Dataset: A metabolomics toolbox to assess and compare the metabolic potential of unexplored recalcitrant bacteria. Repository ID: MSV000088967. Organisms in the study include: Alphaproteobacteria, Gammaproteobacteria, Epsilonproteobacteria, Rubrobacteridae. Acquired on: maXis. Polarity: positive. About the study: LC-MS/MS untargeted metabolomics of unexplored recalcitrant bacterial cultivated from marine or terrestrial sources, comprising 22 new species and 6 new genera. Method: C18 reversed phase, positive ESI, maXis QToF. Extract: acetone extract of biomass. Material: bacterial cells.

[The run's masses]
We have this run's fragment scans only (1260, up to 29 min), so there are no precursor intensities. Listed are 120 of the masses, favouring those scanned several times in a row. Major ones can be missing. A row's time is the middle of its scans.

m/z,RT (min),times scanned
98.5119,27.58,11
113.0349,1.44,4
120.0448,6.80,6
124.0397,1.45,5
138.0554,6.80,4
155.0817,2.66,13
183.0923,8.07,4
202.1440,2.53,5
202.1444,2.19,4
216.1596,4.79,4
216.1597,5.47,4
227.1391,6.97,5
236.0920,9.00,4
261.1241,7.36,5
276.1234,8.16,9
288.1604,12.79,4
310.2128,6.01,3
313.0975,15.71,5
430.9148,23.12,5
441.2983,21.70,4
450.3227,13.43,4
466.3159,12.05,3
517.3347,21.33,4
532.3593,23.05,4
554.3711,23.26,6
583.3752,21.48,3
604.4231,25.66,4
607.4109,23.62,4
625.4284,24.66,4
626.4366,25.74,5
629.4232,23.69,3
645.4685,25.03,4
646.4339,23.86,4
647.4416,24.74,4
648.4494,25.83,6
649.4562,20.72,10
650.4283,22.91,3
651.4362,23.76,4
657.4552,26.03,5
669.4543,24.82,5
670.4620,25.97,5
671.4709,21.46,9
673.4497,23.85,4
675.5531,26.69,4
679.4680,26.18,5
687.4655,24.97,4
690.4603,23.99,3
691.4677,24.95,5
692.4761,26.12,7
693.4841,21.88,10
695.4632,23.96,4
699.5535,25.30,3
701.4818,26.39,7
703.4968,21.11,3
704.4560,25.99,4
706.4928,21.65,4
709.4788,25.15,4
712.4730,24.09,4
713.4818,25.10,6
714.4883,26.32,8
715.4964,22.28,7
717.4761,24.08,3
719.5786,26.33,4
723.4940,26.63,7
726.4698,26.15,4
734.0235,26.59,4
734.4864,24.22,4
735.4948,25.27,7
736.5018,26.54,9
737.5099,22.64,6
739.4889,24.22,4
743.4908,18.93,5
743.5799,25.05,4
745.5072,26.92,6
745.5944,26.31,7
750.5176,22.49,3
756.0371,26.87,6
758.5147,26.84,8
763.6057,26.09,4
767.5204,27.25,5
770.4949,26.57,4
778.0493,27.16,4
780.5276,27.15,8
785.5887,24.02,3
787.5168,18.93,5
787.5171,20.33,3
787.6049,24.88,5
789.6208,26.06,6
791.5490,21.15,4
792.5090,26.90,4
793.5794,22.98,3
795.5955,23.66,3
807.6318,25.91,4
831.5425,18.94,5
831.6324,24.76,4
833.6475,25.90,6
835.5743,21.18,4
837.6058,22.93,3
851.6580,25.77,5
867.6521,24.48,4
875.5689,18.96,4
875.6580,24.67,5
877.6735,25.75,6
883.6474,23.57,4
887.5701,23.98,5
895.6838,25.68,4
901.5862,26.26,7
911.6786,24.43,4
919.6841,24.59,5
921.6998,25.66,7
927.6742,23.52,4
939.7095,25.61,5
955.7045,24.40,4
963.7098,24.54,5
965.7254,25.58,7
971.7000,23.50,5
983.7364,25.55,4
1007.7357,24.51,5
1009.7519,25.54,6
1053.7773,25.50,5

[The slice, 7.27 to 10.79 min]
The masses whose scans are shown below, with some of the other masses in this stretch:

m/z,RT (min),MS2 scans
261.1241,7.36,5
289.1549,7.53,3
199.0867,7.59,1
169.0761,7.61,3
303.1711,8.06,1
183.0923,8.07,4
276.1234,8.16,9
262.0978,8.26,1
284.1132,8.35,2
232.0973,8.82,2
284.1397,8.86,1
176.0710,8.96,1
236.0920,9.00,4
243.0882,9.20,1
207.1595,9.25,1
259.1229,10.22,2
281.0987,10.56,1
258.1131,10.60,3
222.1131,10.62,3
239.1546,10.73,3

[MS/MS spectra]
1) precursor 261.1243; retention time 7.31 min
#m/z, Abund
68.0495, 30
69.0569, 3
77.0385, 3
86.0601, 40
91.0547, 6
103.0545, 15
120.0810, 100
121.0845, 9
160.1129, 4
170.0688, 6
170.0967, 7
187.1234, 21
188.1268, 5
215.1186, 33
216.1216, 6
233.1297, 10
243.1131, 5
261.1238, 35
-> Likely cyclo(-L-Phe-D-6-Hyp), O=C1C(Cc2ccccc2)N=C(O)C2(O)CCCN12 or a close isomer (C14H16N2O3, [M+H]+). (p = 0.72). Class: Carboxylic acids and derivatives.
Peak assignments: 68.0495: C4H6N+ | 86.0601: C4H8NO+ | 91.0547: C7H7+ | 103.0545: C8H7+ | 120.0810: C8H10N+ | 170.0967: C12H12N+ (loss of C2H5NO3) | 187.1234: C12H15N2+ (loss of C2H2O3) | 215.1186: C13H15N2O+ (loss of CH2O2) | 233.1297: C13H17N2O2+ (loss of CO) | 243.1131: C14H15N2O2+ (loss of H2O) | 261.1238: C14H17N2O3+ precursor

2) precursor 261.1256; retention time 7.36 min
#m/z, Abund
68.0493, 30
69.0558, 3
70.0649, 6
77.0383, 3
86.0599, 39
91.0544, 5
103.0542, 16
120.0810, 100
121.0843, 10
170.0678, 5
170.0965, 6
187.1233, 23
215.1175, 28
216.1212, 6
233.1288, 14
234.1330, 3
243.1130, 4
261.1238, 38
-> Likely cyclo(-L-Phe-D-6-Hyp), O=C1C(Cc2ccccc2)N=C(O)C2(O)CCCN12 or a close isomer (C14H16N2O3, [M+H]+). (p = 0.72). Class: Carboxylic acids and derivatives.
Peak assignments: 68.0493: C4H6N+ | 70.0649: C4H8N+ | 86.0599: C4H8NO+ | 91.0544: C7H7+ | 103.0542: C8H7+ | 120.0810: C8H10N+ | 170.0965: C12H12N+ (loss of C2H5NO3) | 187.1233: C12H15N2+ (loss of C2H2O3) | 215.1175: C13H15N2O+ (loss of CH2O2) | 233.1288: C13H17N2O2+ (loss of CO) | 261.1238: C14H17N2O3+ precursor

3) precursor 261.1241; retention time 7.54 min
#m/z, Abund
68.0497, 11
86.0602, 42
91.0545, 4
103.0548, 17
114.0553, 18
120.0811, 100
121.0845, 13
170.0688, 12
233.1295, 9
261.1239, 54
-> Likely cyclo(Phe-4-Hyp), O=C1C(Cc2ccccc2)N=C(O)C2CC(O)CN12 (C14H16N2O3, [M+H]+). (p = 0.72). Class: Carboxylic acids and derivatives.
Chance of each structure for C14H16N2O3 [M+H]+: 72% cyclo(Phe-4-Hyp), O=C1C(Cc2ccccc2)N=C(O)C2CC(O)CN12 | 10% cyclo(-L-Phe-D-6-Hyp), O=C1C(Cc2ccccc2)N=C(O)C2(O)CCCN12 | 18% none of these
Peak assignments: 68.0497: C4H6N+ | 86.0602: C4H8NO+ | 103.0548: C8H7+ | 114.0553: C5H8NO2+ | 120.0811: C8H10N+ phenylalanine immonium | 170.0688: C7H10N2O3+• | 233.1295: C13H17N2O2+ (loss of CO) | 261.1239: C14H17N2O3+ precursor

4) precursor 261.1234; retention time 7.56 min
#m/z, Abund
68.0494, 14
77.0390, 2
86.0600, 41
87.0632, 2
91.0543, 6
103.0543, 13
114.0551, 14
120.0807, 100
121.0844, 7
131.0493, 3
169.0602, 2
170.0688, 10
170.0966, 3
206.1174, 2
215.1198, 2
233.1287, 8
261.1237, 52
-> Likely cyclo(Phe-4-Hyp), O=C1C(Cc2ccccc2)N=C(O)C2CC(O)CN12 (C14H16N2O3, [M+H]+). (p = 0.72). Class: Carboxylic acids and derivatives.
Chance of each structure for C14H16N2O3 [M+H]+: 72% cyclo(Phe-4-Hyp), O=C1C(Cc2ccccc2)N=C(O)C2CC(O)CN12 | 10% cyclo(-L-Phe-D-6-Hyp), O=C1C(Cc2ccccc2)N=C(O)C2(O)CCCN12 | 18% none of these
Peak assignments: 68.0494: C4H6N+ | 86.0600: C4H8NO+ | 91.0543: C7H7+ benzyl/tropylium | 103.0543: C8H7+ | 114.0551: C5H8NO2+ | 120.0807: C8H10N+ phenylalanine immonium | 233.1287: C13H17N2O2+ (loss of CO) | 261.1237: C14H17N2O3+ precursor

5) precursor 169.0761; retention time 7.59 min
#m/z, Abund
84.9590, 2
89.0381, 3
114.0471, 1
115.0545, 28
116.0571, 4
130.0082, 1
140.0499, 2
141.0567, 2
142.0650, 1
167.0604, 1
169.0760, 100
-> [M+H]+ of C11H8N2; best candidate, uncertain: Norharman, c1ccc2c(c1)[nH]c1cnccc12. (p = 0.59). Class: Indoles and derivatives.
Chance of each structure for C11H8N2 [M+H]+: 59% Norharman, c1ccc2c(c1)[nH]c1cnccc12 | 5% 5-Carboline, c1ccc2c(c1)[nH]c1ccncc12 | 36% none of these
Peak assignments: 89.0381: C7H5+ (loss of C4H4N2) | 115.0545: C9H7+ (loss of C2H2N2) | 140.0499: C10H6N+ (loss of CH3N) | 142.0650: C10H8N+ (loss of HCN) | 169.0760: C11H9N2+ precursor

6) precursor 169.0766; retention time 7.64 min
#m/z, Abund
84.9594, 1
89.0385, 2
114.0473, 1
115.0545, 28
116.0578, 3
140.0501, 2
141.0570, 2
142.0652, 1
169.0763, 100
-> [M+H]+ of C11H8N2; best candidate, uncertain: Norharman, c1ccc2c(c1)[nH]c1cnccc12. (p = 0.59). Class: Indoles and derivatives.
Chance of each structure for C11H8N2 [M+H]+: 59% Norharman, c1ccc2c(c1)[nH]c1cnccc12 | 5% 5-Carboline, c1ccc2c(c1)[nH]c1ccncc12 | 36% none of these
Peak assignments: 89.0385: C7H5+ (loss of C4H4N2) | 115.0545: C9H7+ (loss of C2H2N2) | 140.0501: C10H6N+ (loss of CH3N) | 142.0652: C10H8N+ (loss of HCN) | 169.0763: C11H9N2+ precursor

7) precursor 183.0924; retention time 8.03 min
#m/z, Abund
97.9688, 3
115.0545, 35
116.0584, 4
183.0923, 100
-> Ion C12H11N2+, likely [M+H]+ of C12H10N2; structure open. (p = 0.98).
Chance of each structure for C12H10N2 [M+H]+: 11% Harman, Cc1nccc2c1[nH]c1ccccc12 | 89% none of these
Peak assignments: 115.0545: C9H7+ (loss of C3H4N2) | 183.0923: C12H11N2+ precursor

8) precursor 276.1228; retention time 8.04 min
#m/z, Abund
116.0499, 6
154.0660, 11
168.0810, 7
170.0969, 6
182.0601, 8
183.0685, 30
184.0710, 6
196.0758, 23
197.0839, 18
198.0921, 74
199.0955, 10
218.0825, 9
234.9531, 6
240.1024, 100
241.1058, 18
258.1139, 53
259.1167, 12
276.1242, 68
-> Ion C15H18NO4+, likely [M+H]+ of C15H17NO4; structure open. (p = 0.95).
Peak assignments: 116.0499: C8H6N+ | 154.0660: C11H8N+ | 168.0810: C12H10N+ | 170.0969: C12H12N+ | 182.0601: C12H8NO+ | 183.0685: C12H9NO+• | 196.0758: C13H10NO+ | 197.0839: C13H11NO+• | 198.0921: C13H12NO+ (loss of C2H6O3) | 218.0825: C12H12NO3+ (loss of C3H6O) | 240.1024: C15H14NO2+ (loss of 2 H2O) | 258.1139: C15H16NO3+ (loss of H2O) | 276.1242: C15H18NO4+ precursor

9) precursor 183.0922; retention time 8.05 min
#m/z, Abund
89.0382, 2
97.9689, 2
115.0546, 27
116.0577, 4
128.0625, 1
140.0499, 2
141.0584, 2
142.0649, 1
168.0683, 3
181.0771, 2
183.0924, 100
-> Harman, C12H10N2, [M+H]+, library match (level 2). SMILES Cc1nccc2c1[nH]c1ccccc12. Class: Alkaloids and derivatives / Harmala alkaloids.
Peak assignments: 89.0382: C7H5+ (loss of C5H6N2) | 115.0546: C9H7+ (loss of C3H4N2) | 140.0499: C10H6N+ (loss of C2H5N) | 142.0649: C10H8N+ (loss of C2H3N) | 168.0683: C11H8N2+• | 183.0924: C12H11N2+ precursor

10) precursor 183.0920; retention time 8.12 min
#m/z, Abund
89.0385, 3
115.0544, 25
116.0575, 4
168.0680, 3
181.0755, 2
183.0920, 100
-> Likely Harman, Cc1nccc2c1[nH]c1ccccc12 (C12H10N2, [M+H]+). (p = 0.74).
Chance of each structure for C12H10N2 [M+H]+: 74% Harman, Cc1nccc2c1[nH]c1ccccc12 | 26% none of these
Peak assignments: 89.0385: C7H5+ (loss of C5H6N2) | 115.0544: C9H7+ (loss of C3H4N2) | 168.0680: C11H8N2+• | 183.0920: C12H11N2+ precursor

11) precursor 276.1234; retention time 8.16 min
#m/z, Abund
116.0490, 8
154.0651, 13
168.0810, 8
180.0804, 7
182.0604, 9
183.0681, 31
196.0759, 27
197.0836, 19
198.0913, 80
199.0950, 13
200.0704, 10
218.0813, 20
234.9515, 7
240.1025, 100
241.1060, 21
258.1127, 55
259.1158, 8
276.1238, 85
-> Ion C15H18NO4+, likely [M+H]+ of C15H17NO4; structure open. (p = 0.95).
Peak assignments: 116.0490: C8H6N+ | 154.0651: C11H8N+ | 168.0810: C12H10N+ | 180.0804: C13H10N+ | 182.0604: C12H8NO+ | 183.0681: C12H9NO+• | 196.0759: C13H10NO+ | 197.0836: C13H11NO+• | 198.0913: C13H12NO+ (loss of C2H6O3) | 200.0704: C12H10NO2+ (loss of C3H8O2) | 218.0813: C12H12NO3+ (loss of C3H6O) | 240.1025: C15H14NO2+ (loss of 2 H2O) | 258.1127: C15H16NO3+ (loss of H2O) | 276.1238: C15H18NO4+ precursor

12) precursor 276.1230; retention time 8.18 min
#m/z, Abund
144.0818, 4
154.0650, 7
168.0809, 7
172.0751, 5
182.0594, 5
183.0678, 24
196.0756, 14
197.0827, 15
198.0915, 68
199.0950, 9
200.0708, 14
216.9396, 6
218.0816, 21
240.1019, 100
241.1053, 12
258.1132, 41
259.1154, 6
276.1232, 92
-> Ion C15H18NO4+, likely [M+H]+ of C15H17NO4; structure open. (p = 0.95).
Peak assignments: 144.0818: C10H10N+ | 154.0650: C11H8N+ | 168.0809: C12H10N+ | 172.0751: C11H10NO+ | 182.0594: C12H8NO+ | 183.0678: C12H9NO+• | 196.0756: C13H10NO+ | 197.0827: C13H11NO+• | 198.0915: C13H12NO+ (loss of C2H6O3) | 200.0708: C12H10NO2+ (loss of C3H8O2) | 218.0816: C12H12NO3+ (loss of C3H6O) | 240.1019: C15H14NO2+ (loss of 2 H2O) | 258.1132: C15H16NO3+ (loss of H2O) | 276.1232: C15H18NO4+ precursor

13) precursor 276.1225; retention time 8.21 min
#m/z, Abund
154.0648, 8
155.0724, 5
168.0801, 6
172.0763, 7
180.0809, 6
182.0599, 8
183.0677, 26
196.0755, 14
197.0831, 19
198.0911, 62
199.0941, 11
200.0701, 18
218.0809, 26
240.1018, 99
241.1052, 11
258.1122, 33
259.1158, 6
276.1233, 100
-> Ion C15H18NO4+, likely [M+H]+ of C15H17NO4; structure open. (p = 0.95).
Peak assignments: 154.0648: C11H8N+ | 168.0801: C12H10N+ | 172.0763: C11H10NO+ | 180.0809: C13H10N+ | 182.0599: C12H8NO+ | 183.0677: C12H9NO+• | 196.0755: C13H10NO+ | 197.0831: C13H11NO+• | 198.0911: C13H12NO+ (loss of C2H6O3) | 200.0701: C12H10NO2+ (loss of C3H8O2) | 218.0809: C12H12NO3+ (loss of C3H6O) | 240.1018: C15H14NO2+ (loss of 2 H2O) | 258.1122: C15H16NO3+ (loss of H2O) | 276.1233: C15H18NO4+ precursor

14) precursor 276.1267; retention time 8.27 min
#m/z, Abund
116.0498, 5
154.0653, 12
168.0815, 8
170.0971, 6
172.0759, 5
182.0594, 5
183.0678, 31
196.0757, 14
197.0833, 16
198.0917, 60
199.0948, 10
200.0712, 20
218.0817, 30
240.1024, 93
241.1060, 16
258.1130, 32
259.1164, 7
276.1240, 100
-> Low-mass fragments fit 170.0971 C12H12N+, 116.0498 C8H6N+.

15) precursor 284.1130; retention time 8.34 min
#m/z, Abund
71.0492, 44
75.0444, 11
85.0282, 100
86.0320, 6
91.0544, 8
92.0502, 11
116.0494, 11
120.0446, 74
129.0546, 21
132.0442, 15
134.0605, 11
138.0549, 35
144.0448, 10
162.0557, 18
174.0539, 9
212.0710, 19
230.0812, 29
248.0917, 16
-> Tentatively 1-O-(2-aminobenzoyl)-rhamnoside, CC1OC(OC(=O)c2ccccc2N)C(O)C(O)C1O or a related isomer (C13H17NO6, [M+H]+). (p = 0.50).
Chance of each structure for C13H17NO6 [M+H]+: 31% 1-O-(2-aminobenzoyl)-rhamnoside, CC1OC(OC(=O)c2ccccc2N)C(O)C(O)C1O | 19% 2-[(3,4,5-trihydroxy-6-methyloxan-2-yl)amino]benzoic acid, CC1OC(Nc2ccccc2C(=O)O)C(O)C(O)C1O | 50% none of these
Peak assignments: 71.0492: C4H7O+ | 75.0444: C3H7O2+ | 85.0282: C4H5O2+ | 91.0544: C7H7+ | 92.0502: C6H6N+ | 116.0494: C8H6N+ | 120.0446: C7H6NO+ | 129.0546: C6H9O3+ | 132.0442: C8H6NO+ | 134.0605: C8H8NO+ | 138.0549: C7H8NO2+ | 144.0448: C9H6NO+ | 162.0557: C9H8NO2+ | 212.0710: C13H10NO2+ | 230.0812: C13H12NO3+ (loss of 3 H2O) | 248.0917: C13H14NO4+ (loss of 2 H2O)

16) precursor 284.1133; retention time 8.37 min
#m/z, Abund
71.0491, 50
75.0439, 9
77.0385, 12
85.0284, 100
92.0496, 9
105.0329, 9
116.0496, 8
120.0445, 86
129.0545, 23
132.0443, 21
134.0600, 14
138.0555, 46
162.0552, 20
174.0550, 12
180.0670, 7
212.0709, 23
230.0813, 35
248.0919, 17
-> Tentatively 1-O-(2-aminobenzoyl)-rhamnoside, CC1OC(OC(=O)c2ccccc2N)C(O)C(O)C1O or a related isomer (C13H17NO6, [M+H]+). (p = 0.50).
Chance of each structure for C13H17NO6 [M+H]+: 31% 1-O-(2-aminobenzoyl)-rhamnoside, CC1OC(OC(=O)c2ccccc2N)C(O)C(O)C1O | 19% 2-[(3,4,5-trihydroxy-6-methyloxan-2-yl)amino]benzoic acid, CC1OC(Nc2ccccc2C(=O)O)C(O)C(O)C1O | 50% none of these
Peak assignments: 71.0491: C4H7O+ | 75.0439: C3H7O2+ | 77.0385: C6H5+ | 85.0284: C4H5O2+ | 92.0496: C6H6N+ | 105.0329: C7H5O+ | 116.0496: C8H6N+ | 120.0445: C7H6NO+ | 129.0545: C6H9O3+ | 132.0443: C8H6NO+ | 134.0600: C8H8NO+ | 138.0555: C7H8NO2+ | 162.0552: C9H8NO2+ | 174.0550: C10H8NO2+ | 180.0670: C9H10NO3+ | 212.0709: C13H10NO2+ | 230.0813: C13H12NO3+ (loss of 3 H2O) | 248.0919: C13H14NO4+ (loss of 2 H2O)

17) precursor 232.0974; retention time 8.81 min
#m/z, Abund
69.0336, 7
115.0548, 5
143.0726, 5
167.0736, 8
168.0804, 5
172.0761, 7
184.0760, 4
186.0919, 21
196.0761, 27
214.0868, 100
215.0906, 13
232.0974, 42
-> Ion formula C13H14NO3+; adduct and structure open. (p = 1.00).
Peak assignments: 69.0336: C4H5O+ | 115.0548: C9H7+ | 168.0804: C12H10N+ (loss of CH2O2 + H2O) | 172.0761: C11H10NO+ (loss of C2H4O2) | 184.0760: C12H10NO+ (loss of CH4O2) | 186.0919: C12H12NO+ (loss of CH2O2) | 196.0761: C13H10NO+ (loss of 2 H2O) | 214.0868: C13H12NO2+ (loss of H2O) | 232.0974: C13H14NO3+ precursor

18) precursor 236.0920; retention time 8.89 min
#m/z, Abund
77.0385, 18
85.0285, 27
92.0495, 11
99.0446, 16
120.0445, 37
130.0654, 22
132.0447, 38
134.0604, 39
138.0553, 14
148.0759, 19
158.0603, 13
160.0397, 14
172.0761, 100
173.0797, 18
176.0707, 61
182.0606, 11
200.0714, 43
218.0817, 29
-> Ion C12H14NO4+, likely [M+H]+ of C12H13NO4; structure open. (p = 0.77).
Peak assignments: 77.0385: C6H5+ | 85.0285: C4H5O2+ | 92.0495: C6H6N+ | 99.0446: C5H7O2+ | 120.0445: C7H6NO+ | 130.0654: C9H8N+ | 132.0447: C8H6NO+ | 134.0604: C8H8NO+ | 138.0553: C7H8NO2+ (loss of C5H6O2) | 148.0759: C9H10NO+ (loss of C3H4O3) | 158.0603: C10H8NO+ (loss of C2H6O3) | 160.0397: C9H6NO2+ (loss of C3H8O2) | 172.0761: C11H10NO+ (loss of CH2O2 + H2O) | 176.0707: C10H10NO2+ (loss of C2H4O2) | 182.0606: C12H8NO+ (loss of 3 H2O) | 200.0714: C12H10NO2+ (loss of 2 H2O) | 218.0817: C12H12NO3+ (loss of H2O)

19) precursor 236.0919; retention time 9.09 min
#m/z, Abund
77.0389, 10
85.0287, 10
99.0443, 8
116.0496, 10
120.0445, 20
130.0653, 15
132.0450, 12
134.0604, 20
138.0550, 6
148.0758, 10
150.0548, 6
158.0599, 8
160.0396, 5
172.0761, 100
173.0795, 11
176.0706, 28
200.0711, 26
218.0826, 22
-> Ion C12H14NO4+, likely [M+H]+ of C12H13NO4; structure open. (p = 0.77).
Peak assignments: 77.0389: C6H5+ | 85.0287: C4H5O2+ | 99.0443: C5H7O2+ | 116.0496: C8H6N+ | 120.0445: C7H6NO+ | 130.0653: C9H8N+ | 132.0450: C8H6NO+ | 134.0604: C8H8NO+ | 138.0550: C7H8NO2+ (loss of C5H6O2) | 148.0758: C9H10NO+ (loss of C3H4O3) | 150.0548: C8H8NO2+ (loss of C4H6O2) | 158.0599: C10H8NO+ (loss of C2H6O3) | 160.0396: C9H6NO2+ (loss of C3H8O2) | 172.0761: C11H10NO+ (loss of CH2O2 + H2O) | 176.0706: C10H10NO2+ (loss of C2H4O2) | 200.0711: C12H10NO2+ (loss of 2 H2O) | 218.0826: C12H12NO3+ (loss of H2O)

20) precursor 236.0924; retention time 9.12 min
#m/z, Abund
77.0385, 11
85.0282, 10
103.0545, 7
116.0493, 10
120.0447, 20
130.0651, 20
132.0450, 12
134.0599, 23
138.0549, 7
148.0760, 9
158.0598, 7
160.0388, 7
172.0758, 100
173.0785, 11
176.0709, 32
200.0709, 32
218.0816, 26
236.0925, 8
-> Ion C12H14NO4+, likely [M+H]+ of C12H13NO4; structure open. (p = 0.77).
Peak assignments: 77.0385: C6H5+ | 85.0282: C4H5O2+ | 103.0545: C8H7+ | 116.0493: C8H6N+ | 120.0447: C7H6NO+ | 130.0651: C9H8N+ | 132.0450: C8H6NO+ | 134.0599: C8H8NO+ | 138.0549: C7H8NO2+ (loss of C5H6O2) | 148.0760: C9H10NO+ (loss of C3H4O3) | 158.0598: C10H8NO+ (loss of C2H6O3) | 160.0388: C9H6NO2+ (loss of C3H8O2) | 172.0758: C11H10NO+ (loss of CH2O2 + H2O) | 176.0709: C10H10NO2+ (loss of C2H4O2) | 200.0709: C12H10NO2+ (loss of 2 H2O) | 218.0816: C12H12NO3+ (loss of H2O) | 236.0925: C12H14NO4+ precursor

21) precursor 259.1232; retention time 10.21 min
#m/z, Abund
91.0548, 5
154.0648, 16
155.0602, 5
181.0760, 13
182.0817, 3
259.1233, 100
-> Ion C18H15N2+, likely [M+H]+ of C18H14N2; structure open. (p = 1.00).
Chance of each structure for C18H14N2 [M+H]+: 25% 1-benzyl-9H-pyrido[3,4-b]indole, c1ccc(Cc2nccc3c2[nH]c2ccccc23)cc1 | 8% Marinoquinoline C, c1ccc(Cc2nc3ccccc3c3cc[nH]c23)cc1 | 67% none of these
Peak assignments: 91.0548: C7H7+ | 154.0648: C11H8N+ | 155.0602: C10H7N2+ | 181.0760: C12H9N2+ (loss of C6H6) | 259.1233: C18H15N2+ precursor

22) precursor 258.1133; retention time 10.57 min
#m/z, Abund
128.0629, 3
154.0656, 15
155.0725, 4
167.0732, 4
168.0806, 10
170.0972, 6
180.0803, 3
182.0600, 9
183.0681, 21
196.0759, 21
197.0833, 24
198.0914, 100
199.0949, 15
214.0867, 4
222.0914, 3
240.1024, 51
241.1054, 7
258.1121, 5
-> Ion C15H16NO3+, likely [M+H]+ of C15H15NO3; structure open. (p = 0.90).
Peak assignments: 154.0656: C11H8N+ | 168.0806: C12H10N+ (loss of C3H6O3) | 170.0972: C12H12N+ (loss of C3H4O3) | 182.0600: C12H8NO+ (loss of C3H8O2) | 183.0681: C12H9NO+• | 196.0759: C13H10NO+ (loss of C2H6O2) | 197.0833: C13H11NO+• | 198.0914: C13H12NO+ (loss of C2H4O2) | 214.0867: C13H12NO2+ (loss of C2H4O) | 240.1024: C15H14NO2+ (loss of H2O) | 258.1121: C15H16NO3+ precursor

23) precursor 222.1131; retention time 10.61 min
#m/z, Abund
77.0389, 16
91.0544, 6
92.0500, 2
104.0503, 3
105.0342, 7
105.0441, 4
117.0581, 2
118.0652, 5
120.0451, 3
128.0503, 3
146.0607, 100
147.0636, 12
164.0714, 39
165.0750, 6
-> Ion C12H16NO3+, likely [M+H]+ of C12H15NO3; structure open. (p = 0.99). Class: Benzene and substituted derivatives.
Chance of each structure for C12H15NO3 [M+H]+: 22% CC(=O)CC(C)Nc1ccccc1C(=O)O (in silico) | 78% none of these
Peak assignments: 77.0389: C6H5+ | 91.0544: C7H7+ | 105.0342: C7H5O+ | 118.0652: C8H8N+ | 146.0607: C9H8NO+ (loss of C3H8O2) | 164.0714: C9H10NO2+ (loss of C3H6O)

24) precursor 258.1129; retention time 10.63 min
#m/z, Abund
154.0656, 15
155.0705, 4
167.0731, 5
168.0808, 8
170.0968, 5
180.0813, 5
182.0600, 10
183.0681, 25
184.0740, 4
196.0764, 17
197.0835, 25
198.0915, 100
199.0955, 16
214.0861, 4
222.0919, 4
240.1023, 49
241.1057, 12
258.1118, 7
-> Ion C15H16NO3+, likely [M+H]+ of C15H15NO3; structure open. (p = 0.90).
Peak assignments: 154.0656: C11H8N+ | 168.0808: C12H10N+ (loss of C3H6O3) | 170.0968: C12H12N+ (loss of C3H4O3) | 180.0813: C13H10N+ (loss of C2H6O3) | 182.0600: C12H8NO+ (loss of C3H8O2) | 183.0681: C12H9NO+• | 196.0764: C13H10NO+ (loss of C2H6O2) | 197.0835: C13H11NO+• | 198.0915: C13H12NO+ (loss of C2H4O2) | 214.0861: C13H12NO2+ (loss of C2H4O) | 240.1023: C15H14NO2+ (loss of H2O) | 258.1118: C15H16NO3+ precursor

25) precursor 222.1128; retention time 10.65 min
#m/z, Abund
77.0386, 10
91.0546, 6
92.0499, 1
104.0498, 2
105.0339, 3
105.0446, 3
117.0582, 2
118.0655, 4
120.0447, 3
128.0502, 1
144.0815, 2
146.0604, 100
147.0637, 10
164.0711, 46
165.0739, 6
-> Ion C12H16NO3+, likely [M+H]+ of C12H15NO3; structure open. (p = 0.99). Class: Benzene and substituted derivatives.
Chance of each structure for C12H15NO3 [M+H]+: 22% CC(=O)CC(C)Nc1ccccc1C(=O)O (in silico) | 78% none of these
Peak assignments: 77.0386: C6H5+ | 91.0546: C7H7+ | 146.0604: C9H8NO+ (loss of C3H8O2) | 164.0711: C9H10NO2+ (loss of C3H6O)

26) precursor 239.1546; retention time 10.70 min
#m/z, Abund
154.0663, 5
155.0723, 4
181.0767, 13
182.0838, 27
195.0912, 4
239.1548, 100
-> Ion formula C16H19N2+; adduct and structure open. (p = 1.00).
Peak assignments: 154.0663: C11H8N+ (loss of C5H11N) | 155.0723: C11H9N+• | 181.0767: C12H9N2+ (loss of C4H10) | 182.0838: C12H10N2+• | 195.0912: C13H11N2+ (loss of C3H8) | 239.1548: C16H19N2+ precursor

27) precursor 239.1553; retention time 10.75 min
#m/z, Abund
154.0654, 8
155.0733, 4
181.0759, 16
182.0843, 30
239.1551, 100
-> Ion formula C16H19N2+; adduct and structure open. (p = 1.00).
Peak assignments: 154.0654: C11H8N+ (loss of C5H11N) | 155.0733: C11H9N+• | 181.0759: C12H9N2+ (loss of C4H10) | 182.0843: C12H10N2+• | 239.1551: C16H19N2+ precursor

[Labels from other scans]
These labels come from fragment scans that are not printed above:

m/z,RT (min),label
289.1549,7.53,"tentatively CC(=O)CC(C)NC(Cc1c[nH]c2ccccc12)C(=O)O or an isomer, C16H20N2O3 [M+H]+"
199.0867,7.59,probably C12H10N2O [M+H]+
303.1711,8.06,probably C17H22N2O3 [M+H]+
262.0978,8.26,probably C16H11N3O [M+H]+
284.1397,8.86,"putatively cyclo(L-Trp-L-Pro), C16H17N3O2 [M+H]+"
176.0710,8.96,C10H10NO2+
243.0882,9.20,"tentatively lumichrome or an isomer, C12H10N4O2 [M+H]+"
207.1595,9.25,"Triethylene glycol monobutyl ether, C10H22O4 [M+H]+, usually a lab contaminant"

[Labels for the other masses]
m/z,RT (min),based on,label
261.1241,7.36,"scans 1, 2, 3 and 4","likely cyclo(-L-Phe-D-6-Hyp) or an isomer, C14H16N2O3 [M+H]+"
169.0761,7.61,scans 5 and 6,"tentatively Norharman, C11H8N2 [M+H]+"
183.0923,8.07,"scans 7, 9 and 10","putatively Harman, C12H10N2 [M+H]+"
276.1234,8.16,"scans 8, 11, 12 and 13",probably C15H17NO4 [M+H]+
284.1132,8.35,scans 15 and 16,"tentatively 1-O-(2-aminobenzoyl)-rhamnoside or an isomer, C13H17NO6 [M+H]+"
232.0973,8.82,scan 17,C13H14NO3+
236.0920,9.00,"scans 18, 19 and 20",probably C12H13NO4 [M+H]+
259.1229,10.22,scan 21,probably C18H14N2 [M+H]+
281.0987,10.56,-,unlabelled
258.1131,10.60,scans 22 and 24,probably C15H15NO3 [M+H]+
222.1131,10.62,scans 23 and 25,probably C12H15NO3 [M+H]+
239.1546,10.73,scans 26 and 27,C16H19N2+